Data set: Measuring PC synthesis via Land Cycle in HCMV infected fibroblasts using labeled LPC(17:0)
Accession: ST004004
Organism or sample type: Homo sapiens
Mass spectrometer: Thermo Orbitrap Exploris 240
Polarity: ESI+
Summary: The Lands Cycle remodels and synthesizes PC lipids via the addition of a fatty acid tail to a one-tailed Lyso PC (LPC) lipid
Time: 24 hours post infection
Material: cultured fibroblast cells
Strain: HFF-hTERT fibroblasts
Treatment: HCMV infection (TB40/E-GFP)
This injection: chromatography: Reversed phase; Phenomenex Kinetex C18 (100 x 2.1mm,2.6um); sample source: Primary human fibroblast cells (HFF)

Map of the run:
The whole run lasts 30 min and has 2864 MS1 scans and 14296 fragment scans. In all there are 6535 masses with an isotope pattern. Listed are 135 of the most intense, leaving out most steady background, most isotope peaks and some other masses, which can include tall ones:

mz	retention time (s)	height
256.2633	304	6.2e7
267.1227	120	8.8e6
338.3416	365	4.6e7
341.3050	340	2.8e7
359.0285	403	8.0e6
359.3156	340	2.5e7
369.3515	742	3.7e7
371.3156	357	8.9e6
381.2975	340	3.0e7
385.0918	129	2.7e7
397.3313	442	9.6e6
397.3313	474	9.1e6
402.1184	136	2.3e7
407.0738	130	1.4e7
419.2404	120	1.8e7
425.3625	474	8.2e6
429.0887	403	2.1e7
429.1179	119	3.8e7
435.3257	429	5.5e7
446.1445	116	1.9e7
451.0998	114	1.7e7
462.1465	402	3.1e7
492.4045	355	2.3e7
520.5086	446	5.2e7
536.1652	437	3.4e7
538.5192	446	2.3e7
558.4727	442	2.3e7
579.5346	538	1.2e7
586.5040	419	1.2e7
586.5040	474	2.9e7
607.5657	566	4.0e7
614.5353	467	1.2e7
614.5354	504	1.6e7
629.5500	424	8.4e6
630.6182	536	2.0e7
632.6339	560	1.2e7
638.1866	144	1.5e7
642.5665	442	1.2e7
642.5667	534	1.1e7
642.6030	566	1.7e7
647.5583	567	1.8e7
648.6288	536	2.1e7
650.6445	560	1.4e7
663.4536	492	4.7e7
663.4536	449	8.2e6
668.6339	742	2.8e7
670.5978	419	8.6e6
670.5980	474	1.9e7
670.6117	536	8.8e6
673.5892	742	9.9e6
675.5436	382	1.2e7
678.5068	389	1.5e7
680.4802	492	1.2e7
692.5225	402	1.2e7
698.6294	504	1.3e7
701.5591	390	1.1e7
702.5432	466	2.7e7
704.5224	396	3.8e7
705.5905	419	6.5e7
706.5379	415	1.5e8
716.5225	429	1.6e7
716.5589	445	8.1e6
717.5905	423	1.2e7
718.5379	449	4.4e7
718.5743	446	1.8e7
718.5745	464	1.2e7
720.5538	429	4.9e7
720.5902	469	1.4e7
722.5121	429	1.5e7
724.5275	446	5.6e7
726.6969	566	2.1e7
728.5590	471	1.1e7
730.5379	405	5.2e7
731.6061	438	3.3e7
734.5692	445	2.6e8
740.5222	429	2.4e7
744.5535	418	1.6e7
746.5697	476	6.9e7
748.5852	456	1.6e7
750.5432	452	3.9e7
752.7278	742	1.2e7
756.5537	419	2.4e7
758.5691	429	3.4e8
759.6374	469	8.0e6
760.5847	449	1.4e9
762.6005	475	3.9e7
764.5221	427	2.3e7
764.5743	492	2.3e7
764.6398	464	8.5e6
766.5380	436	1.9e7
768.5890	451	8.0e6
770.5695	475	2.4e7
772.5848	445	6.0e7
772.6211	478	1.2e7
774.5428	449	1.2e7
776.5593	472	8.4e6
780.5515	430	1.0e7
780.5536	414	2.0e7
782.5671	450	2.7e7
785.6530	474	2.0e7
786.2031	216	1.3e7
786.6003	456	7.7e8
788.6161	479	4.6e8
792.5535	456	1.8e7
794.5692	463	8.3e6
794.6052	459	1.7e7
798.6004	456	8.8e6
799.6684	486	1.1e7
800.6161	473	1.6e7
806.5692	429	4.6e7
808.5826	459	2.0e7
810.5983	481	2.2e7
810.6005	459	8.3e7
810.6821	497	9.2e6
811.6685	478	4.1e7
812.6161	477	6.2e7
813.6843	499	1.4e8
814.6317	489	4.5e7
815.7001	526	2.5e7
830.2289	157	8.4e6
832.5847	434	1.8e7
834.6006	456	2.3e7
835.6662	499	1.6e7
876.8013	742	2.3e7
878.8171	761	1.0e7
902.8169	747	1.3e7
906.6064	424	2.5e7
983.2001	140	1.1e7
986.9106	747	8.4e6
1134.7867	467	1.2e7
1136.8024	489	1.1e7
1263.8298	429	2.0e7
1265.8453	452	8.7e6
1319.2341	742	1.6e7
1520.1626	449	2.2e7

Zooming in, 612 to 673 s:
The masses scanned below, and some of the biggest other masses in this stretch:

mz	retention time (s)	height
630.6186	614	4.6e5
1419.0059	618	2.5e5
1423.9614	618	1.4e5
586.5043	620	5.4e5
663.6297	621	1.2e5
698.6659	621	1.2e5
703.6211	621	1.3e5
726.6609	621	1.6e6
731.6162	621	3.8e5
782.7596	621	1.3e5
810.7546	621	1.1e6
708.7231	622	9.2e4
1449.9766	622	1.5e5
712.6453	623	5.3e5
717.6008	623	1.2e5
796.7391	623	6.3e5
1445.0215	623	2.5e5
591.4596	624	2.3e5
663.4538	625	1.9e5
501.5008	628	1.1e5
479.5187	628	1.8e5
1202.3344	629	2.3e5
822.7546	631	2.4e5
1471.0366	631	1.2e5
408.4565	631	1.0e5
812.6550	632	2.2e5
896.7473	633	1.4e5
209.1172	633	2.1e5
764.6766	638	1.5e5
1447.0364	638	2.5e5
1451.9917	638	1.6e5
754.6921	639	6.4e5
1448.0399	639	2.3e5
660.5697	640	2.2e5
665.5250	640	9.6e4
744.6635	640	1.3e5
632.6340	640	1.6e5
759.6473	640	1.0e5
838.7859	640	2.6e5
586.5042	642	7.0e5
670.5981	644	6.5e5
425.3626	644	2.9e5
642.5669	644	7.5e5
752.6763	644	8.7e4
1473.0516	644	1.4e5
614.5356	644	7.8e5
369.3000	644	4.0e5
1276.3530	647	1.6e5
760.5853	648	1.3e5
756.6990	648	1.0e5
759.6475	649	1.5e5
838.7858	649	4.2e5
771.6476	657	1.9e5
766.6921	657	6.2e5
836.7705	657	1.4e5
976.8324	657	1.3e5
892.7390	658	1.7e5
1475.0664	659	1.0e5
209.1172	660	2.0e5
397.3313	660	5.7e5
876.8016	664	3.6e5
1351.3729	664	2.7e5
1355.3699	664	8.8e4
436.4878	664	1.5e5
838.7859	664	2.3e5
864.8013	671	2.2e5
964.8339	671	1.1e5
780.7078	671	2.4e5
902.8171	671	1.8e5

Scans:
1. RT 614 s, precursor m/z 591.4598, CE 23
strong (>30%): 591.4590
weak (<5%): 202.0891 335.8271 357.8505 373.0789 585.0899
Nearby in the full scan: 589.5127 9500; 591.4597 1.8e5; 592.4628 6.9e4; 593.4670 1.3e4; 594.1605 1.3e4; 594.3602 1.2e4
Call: The ion is C34H64NaO6+. This ion alone may not settle the call.

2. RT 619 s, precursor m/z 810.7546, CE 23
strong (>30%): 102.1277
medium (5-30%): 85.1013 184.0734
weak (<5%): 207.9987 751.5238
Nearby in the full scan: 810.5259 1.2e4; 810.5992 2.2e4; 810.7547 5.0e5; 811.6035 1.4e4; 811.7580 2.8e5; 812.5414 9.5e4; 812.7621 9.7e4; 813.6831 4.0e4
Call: Best ion formula, uncertain: C50H100NO6+.
Peak assignments:
- 85.1013: C6H13+

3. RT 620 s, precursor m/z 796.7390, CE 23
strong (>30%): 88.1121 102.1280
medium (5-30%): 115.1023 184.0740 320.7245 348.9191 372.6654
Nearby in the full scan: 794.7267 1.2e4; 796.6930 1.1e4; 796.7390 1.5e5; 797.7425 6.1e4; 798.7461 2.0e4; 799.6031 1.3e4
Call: The ion is C49H98NO6+. A better scan would help confirm this.

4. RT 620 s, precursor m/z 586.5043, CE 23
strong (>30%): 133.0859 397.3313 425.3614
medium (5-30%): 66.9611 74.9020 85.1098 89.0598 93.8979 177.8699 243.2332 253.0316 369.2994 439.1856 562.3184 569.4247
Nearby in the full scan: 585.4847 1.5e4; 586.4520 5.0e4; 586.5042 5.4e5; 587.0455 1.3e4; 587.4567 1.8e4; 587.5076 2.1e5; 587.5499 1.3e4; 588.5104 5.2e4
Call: Best ion formula, uncertain: C34H68NO6+.
Peak assignments:
- 369.2994: C22H41O4+
- 397.3313: C24H45O4+
- 425.3614: C26H49O4+

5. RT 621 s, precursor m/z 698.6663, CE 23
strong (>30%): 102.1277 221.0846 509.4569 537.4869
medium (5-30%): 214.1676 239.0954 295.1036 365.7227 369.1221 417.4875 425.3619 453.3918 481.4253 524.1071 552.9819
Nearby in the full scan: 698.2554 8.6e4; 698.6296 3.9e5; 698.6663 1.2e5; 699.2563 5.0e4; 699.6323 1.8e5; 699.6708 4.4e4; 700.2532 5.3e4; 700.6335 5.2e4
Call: Best ion formula, uncertain: C43H88NO5+. Much of the strong signal is not assigned to this ion. The spectrum may be mixed.

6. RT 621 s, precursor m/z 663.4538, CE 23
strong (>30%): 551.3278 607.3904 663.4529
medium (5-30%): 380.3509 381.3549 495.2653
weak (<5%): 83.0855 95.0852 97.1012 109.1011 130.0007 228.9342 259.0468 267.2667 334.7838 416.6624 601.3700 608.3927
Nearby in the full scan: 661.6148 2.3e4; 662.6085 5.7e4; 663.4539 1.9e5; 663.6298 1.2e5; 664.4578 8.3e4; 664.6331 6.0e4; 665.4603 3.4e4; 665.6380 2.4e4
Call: [M+H]+ of C42H63O4P, probably Tris(2,4-di-tert-butylphenyl)phosphate, CC(C)(C)c1ccc(OP(=O)(Oc2ccc(C(C)(C)C)cc2C(C)(C)C)Oc2ccc(C(C)(C)C)cc2C(C)(C)C)c(C(C)(C)C)c1.
Peak assignments:
- 495.2653: C30H40O4P+
- 551.3278: C34H48O4P+
- 607.3904: C38H56O4P+
- 663.4529: C42H64O4P+ precursor
Possible structures for C42H63O4P [M+H]+ (probability):
- Tris(2,4-di-tert-butylphenyl)phosphate, CC(C)(C)c1ccc(OP(=O)(Oc2ccc(C(C)(C)C)cc2C(C)(C)C)Oc2ccc(C(C)(C)C)cc2C(C)(C)C)c(C(C)(C)C)c1, p=0.77
- other, p=0.23

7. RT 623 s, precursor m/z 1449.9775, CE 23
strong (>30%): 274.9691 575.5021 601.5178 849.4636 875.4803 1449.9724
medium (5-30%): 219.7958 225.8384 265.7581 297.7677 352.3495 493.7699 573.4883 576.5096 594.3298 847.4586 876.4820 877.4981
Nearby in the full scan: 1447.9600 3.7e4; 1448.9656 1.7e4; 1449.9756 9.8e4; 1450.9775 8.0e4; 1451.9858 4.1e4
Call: Best ion formula, uncertain: C79H144NaO17P2+. Much of the strong signal is not assigned to this ion.

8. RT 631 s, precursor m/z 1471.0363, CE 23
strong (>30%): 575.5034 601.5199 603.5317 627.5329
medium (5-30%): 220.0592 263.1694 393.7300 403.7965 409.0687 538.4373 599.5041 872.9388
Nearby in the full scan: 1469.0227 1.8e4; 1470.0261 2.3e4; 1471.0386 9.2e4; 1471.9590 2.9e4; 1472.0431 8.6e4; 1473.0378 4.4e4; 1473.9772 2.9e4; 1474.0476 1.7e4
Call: Best ion formula, uncertain: C81H150NO17P2+. Much of the strong signal is not assigned to this ion.

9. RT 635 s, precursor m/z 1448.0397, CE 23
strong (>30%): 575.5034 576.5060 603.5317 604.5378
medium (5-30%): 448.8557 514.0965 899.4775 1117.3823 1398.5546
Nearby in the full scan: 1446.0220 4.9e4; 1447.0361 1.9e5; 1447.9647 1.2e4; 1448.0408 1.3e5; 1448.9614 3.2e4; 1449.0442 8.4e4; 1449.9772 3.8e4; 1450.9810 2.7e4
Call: The ion is C79H150NO17P2+. What was isolated is the M+1 isotope of that ion.

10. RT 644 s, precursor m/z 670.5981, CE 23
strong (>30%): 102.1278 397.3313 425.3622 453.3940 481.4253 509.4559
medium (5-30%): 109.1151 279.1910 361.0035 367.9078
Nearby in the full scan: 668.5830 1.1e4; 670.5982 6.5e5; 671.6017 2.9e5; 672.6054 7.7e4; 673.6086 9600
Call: The ion is C40H80NO6+.
Peak assignments:
- 397.3313: C24H45O4+
- 425.3622: C26H49O4+
- 453.3940: C28H53O4+
- 481.4253: C30H57O4+
- 509.4559: C32H61O4+

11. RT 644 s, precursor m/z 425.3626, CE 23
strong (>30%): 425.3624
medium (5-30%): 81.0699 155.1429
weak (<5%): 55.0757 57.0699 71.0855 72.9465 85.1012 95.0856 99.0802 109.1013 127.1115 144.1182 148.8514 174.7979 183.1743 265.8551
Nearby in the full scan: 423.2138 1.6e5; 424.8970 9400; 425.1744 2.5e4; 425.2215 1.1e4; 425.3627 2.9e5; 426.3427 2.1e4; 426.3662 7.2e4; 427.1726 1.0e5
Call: The ion is C26H49O4+. May be an in-source fragment.
Peak assignments:
- 57.0699: C4H9+
- 71.0855: C5H11+
- 81.0699: C6H9+
- 85.1012: C6H13+
- 95.0856: C7H11+
- 99.0802: C6H11O+
- 109.1013: C8H13+
- 127.1115: C8H15O+
- 155.1429: C10H19O+
- 183.1743: C12H23O+
- 425.3624: C26H49O4+ precursor

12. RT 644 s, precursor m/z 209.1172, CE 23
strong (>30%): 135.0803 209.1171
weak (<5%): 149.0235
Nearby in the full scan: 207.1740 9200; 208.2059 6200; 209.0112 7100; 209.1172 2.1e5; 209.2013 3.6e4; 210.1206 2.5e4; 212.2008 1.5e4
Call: The ion is C12H17O3+.
Peak assignments:
- 135.0803: C9H11O+
- 209.1171: C12H17O3+ precursor

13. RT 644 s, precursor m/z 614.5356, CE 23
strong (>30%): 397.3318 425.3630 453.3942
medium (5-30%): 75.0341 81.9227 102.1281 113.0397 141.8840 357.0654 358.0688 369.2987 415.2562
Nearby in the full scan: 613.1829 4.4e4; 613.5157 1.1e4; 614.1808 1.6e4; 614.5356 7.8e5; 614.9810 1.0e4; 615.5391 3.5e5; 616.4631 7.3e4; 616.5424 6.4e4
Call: Ion C36H72NO6+, likely [M+NH4]+ of C36H68O6; structure open.
Peak assignments:
- 369.2987: C22H41O4+
- 397.3318: C24H45O4+
- 425.3630: C26H49O4+
- 453.3942: C28H53O4+

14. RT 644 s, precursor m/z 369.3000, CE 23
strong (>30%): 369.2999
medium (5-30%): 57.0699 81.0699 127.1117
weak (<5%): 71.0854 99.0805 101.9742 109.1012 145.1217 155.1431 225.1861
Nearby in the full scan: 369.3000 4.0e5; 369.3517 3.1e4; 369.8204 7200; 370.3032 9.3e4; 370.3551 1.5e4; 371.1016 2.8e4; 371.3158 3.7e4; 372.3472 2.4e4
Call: The ion is C22H41O4+. May be an in-source fragment.
Peak assignments:
- 57.0699: C4H9+
- 71.0854: C5H11+
- 81.0699: C6H9+
- 99.0805: C6H11O+
- 109.1012: C8H13+
- 127.1117: C8H15O+
- 145.1217: C8H17O2+
- 155.1431: C10H19O+
- 369.2999: C22H41O4+ precursor

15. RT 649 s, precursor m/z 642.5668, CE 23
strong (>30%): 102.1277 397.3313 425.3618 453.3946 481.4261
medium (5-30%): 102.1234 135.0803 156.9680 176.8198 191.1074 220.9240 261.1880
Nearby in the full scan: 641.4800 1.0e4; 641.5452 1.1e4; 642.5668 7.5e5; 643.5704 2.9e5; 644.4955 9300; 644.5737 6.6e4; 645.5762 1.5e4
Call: The ion is C38H76NO6+.
Peak assignments:
- 135.0803: C9H11O+
- 191.1074: C12H15O2+
- 397.3313: C24H45O4+
- 425.3618: C26H49O4+
- 453.3946: C28H53O4+
- 481.4261: C30H57O4+

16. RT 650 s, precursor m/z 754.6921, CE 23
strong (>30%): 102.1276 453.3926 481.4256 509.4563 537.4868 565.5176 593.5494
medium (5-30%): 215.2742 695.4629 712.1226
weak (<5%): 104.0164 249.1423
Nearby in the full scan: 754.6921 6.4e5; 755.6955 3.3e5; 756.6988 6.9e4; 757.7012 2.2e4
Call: The ion is C46H92NO6+.
Peak assignments:
- 453.3926: C28H53O4+
- 481.4256: C30H57O4+
- 509.4563: C32H61O4+
- 537.4868: C34H65O4+
- 565.5176: C36H69O4+
- 593.5494: C38H73O4+

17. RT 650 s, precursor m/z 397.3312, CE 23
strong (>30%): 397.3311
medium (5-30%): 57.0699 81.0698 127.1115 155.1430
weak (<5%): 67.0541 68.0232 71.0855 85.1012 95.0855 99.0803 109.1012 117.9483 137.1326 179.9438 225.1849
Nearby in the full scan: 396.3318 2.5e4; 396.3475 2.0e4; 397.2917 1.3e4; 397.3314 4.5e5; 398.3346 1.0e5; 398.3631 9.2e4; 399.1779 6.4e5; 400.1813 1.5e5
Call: The ion is C24H45O4+.
Peak assignments:
- 57.0699: C4H9+
- 67.0541: C5H7+
- 71.0855: C5H11+
- 81.0698: C6H9+
- 85.1012: C6H13+
- 95.0855: C7H11+
- 99.0803: C6H11O+
- 109.1012: C8H13+
- 127.1115: C8H15O+
- 137.1326: C10H17+
- 155.1430: C10H19O+
- 225.1849: C14H25O2+
- 397.3311: C24H45O4+ precursor

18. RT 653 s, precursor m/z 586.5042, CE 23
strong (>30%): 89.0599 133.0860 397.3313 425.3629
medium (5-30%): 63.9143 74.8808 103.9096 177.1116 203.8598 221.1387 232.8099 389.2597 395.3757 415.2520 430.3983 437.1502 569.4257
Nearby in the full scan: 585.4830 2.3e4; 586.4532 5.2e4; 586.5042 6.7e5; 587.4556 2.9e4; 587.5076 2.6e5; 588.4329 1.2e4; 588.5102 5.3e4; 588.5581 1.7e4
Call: Best ion formula, uncertain: C34H68NO6+.
Peak assignments:
- 397.3313: C24H45O4+
- 425.3629: C26H49O4+

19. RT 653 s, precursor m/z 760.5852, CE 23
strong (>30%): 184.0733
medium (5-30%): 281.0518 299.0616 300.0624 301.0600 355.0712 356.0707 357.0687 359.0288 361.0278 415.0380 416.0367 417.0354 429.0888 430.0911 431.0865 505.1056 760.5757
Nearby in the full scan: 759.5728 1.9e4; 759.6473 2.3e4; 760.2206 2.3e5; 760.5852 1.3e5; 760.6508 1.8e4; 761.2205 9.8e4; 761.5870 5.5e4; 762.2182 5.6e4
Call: Ion C42H83NO8P+, likely [M+H]+ of C42H82NO8P; structure open.
Peak assignments:
- 184.0733: C5H15NO4P+
- 760.5757: C42H83NO8P+ precursor

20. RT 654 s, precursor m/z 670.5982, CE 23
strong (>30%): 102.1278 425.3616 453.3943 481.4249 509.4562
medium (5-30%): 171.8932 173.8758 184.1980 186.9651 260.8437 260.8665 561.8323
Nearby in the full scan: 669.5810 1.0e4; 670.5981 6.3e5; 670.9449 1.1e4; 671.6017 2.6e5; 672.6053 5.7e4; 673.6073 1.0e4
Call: The ion is C40H80NO6+.
Peak assignments:
- 425.3616: C26H49O4+
- 453.3943: C28H53O4+
- 481.4249: C30H57O4+
- 509.4562: C32H61O4+

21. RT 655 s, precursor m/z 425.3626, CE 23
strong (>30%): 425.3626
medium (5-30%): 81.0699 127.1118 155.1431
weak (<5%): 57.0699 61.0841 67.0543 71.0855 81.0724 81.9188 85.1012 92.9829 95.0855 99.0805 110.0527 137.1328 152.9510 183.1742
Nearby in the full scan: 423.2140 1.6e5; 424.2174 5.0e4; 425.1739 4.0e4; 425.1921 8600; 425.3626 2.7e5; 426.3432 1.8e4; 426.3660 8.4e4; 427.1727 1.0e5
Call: The ion is C26H49O4+. May be an in-source fragment.
Peak assignments:
- 57.0699: C4H9+
- 67.0543: C5H7+
- 71.0855: C5H11+
- 81.0699: C6H9+
- 85.1012: C6H13+
- 95.0855: C7H11+
- 99.0805: C6H11O+
- 127.1118: C8H15O+
- 137.1328: C10H17+
- 155.1431: C10H19O+
- 183.1742: C12H23O+
- 425.3626: C26H49O4+ precursor

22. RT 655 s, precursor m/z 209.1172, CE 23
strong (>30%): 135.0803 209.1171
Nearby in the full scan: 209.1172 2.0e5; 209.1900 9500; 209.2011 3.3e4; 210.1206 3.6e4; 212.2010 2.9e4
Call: The ion is C12H17O3+.
Peak assignments:
- 135.0803: C9H11O+
- 209.1171: C12H17O3+ precursor

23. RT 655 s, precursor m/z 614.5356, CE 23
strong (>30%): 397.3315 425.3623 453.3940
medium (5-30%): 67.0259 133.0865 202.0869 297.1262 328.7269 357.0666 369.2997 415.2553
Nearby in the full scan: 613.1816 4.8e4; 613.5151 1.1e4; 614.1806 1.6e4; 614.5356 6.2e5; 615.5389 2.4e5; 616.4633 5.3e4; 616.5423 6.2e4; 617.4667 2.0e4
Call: Ion C36H72NO6+, likely [M+NH4]+ of C36H68O6; structure open.
Peak assignments:
- 369.2997: C22H41O4+
- 397.3315: C24H45O4+
- 425.3623: C26H49O4+
- 453.3940: C28H53O4+

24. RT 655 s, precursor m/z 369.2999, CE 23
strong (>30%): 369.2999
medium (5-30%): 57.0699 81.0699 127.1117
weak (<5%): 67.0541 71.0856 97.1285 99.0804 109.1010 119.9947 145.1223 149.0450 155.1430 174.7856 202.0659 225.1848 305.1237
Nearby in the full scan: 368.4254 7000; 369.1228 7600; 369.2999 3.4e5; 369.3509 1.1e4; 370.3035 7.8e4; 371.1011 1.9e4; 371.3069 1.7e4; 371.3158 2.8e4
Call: The ion is C22H41O4+. May be an in-source fragment.
Peak assignments:
- 57.0699: C4H9+
- 67.0541: C5H7+
- 81.0699: C6H9+
- 99.0804: C6H11O+
- 109.1010: C8H13+
- 127.1117: C8H15O+
- 155.1430: C10H19O+
- 225.1848: C14H25O2+
- 369.2999: C22H41O4+ precursor

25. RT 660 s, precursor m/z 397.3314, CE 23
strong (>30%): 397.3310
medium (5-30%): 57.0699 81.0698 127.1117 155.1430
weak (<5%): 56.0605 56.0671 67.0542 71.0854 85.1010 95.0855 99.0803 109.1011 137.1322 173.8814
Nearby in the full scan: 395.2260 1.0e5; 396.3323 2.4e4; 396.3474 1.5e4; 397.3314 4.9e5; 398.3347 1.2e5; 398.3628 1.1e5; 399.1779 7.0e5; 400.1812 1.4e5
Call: The ion is C24H45O4+.
Peak assignments:
- 57.0699: C4H9+
- 67.0542: C5H7+
- 71.0854: C5H11+
- 81.0698: C6H9+
- 85.1010: C6H13+
- 95.0855: C7H11+
- 99.0803: C6H11O+
- 109.1011: C8H13+
- 127.1117: C8H15O+
- 137.1322: C10H17+
- 155.1430: C10H19O+
- 397.3310: C24H45O4+ precursor

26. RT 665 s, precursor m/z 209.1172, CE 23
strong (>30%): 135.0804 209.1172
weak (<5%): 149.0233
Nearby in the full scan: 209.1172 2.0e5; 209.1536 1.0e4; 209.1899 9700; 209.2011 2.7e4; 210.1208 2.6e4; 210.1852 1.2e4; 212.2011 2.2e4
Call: The ion is C12H17O3+.
Peak assignments:
- 135.0804: C9H11O+
- 209.1172: C12H17O3+ precursor

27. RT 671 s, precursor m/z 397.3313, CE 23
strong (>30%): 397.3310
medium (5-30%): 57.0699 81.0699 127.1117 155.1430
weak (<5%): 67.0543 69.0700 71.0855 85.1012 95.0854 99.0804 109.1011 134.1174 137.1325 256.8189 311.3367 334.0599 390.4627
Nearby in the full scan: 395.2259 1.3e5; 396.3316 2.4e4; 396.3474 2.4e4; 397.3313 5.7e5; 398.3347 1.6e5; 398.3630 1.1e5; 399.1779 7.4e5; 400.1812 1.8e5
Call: The ion is C24H45O4+. Likely class: Fatty Acyls.
Peak assignments:
- 57.0699: C4H9+
- 67.0543: C5H7+
- 69.0700: C5H9+
- 71.0855: C5H11+
- 81.0699: C6H9+
- 85.1012: C6H13+
- 95.0854: C7H11+
- 99.0804: C6H11O+
- 109.1011: C8H13+
- 127.1117: C8H15O+
- 137.1325: C10H17+
- 155.1430: C10H19O+
- 397.3310: C24H45O4+ precursor

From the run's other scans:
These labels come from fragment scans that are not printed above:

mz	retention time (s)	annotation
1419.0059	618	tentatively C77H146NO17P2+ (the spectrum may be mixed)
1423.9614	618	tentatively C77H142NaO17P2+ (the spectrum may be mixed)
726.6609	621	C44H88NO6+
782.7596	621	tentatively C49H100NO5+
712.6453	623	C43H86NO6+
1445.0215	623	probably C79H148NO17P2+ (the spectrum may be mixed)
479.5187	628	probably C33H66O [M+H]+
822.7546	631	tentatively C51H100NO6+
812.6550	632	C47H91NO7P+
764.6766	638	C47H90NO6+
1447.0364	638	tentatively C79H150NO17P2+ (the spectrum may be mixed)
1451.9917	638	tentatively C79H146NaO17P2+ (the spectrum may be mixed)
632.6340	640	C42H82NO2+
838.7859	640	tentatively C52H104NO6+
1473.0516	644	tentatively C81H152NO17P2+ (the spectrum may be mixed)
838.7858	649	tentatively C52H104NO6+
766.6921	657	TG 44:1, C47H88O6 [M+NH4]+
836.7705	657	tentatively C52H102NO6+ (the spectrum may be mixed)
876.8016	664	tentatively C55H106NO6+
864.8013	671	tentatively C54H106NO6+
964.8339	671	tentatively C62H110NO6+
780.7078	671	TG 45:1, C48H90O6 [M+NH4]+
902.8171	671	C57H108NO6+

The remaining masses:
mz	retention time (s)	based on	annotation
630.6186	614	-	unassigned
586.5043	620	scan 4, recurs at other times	tentatively C34H68NO6+ (perhaps background, or a peak's tail)
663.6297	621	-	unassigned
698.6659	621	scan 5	tentatively C43H88NO5+ (the spectrum may be mixed)
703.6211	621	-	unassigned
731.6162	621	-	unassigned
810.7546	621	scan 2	tentatively C50H100NO6+
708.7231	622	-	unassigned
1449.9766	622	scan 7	tentatively C79H144NaO17P2+ (the spectrum may be mixed)
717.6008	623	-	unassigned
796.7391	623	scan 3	probably C49H98NO6+
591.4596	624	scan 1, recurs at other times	probably C34H64NaO6+ (perhaps background, or a peak's tail)
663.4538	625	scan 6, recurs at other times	likely Tris(2,4-di-tert-butylphenyl)phosphate, C42H63O4P [M+H]+, usually a lab contaminant (perhaps background, or a peak's tail)
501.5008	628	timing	probably [M+Na]+ of the molecule that gives 479.5187 (C33H66O)
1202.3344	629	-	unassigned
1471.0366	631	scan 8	tentatively C81H150NO17P2+ (the spectrum may be mixed)
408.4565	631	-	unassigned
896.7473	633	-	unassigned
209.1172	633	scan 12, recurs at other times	C12H17O3+ (perhaps background, or a peak's tail)
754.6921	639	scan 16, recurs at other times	C46H92NO6+ (perhaps background, or a peak's tail)
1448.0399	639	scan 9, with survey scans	probably an isotope peak of 1447.0364
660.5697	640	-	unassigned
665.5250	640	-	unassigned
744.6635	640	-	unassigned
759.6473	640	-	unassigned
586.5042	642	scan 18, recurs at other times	tentatively C34H68NO6+ (perhaps background, or a peak's tail)
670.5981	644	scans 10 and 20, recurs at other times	C40H80NO6+ (perhaps background, or a peak's tail)
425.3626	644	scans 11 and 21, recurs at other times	C26H49O4+ (perhaps background, or a peak's tail)
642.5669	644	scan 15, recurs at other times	C38H76NO6+ (perhaps background, or a peak's tail)
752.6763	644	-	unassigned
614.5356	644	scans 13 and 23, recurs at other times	probably C36H68O6 [M+NH4]+ (perhaps background, or a peak's tail)
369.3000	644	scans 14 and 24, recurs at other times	C22H41O4+ (perhaps background, or a peak's tail)
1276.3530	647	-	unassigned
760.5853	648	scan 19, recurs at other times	probably C42H82NO8P [M+H]+ (perhaps background, or a peak's tail)
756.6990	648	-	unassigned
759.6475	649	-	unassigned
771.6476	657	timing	probably [M+Na]+ of the molecule that gives 766.6921 (TG 44:1)
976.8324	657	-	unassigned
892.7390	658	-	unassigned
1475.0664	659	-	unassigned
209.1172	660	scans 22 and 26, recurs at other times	C12H17O3+ (perhaps background, or a peak's tail)
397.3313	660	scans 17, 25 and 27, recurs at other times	C24H45O4+ (perhaps background, or a peak's tail)
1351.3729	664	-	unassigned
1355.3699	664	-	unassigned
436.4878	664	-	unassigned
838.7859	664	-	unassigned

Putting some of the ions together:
- At 628 s, 2 masses probably come from one molecule, C33H66O: 479.5187 [M+H]+ and 501.5008 [M+Na]+.
- At 657 s, 2 masses probably come from one molecule, TG 44:1 (C47H88O6): 766.6921 [M+NH4]+ and 771.6476 [M+Na]+.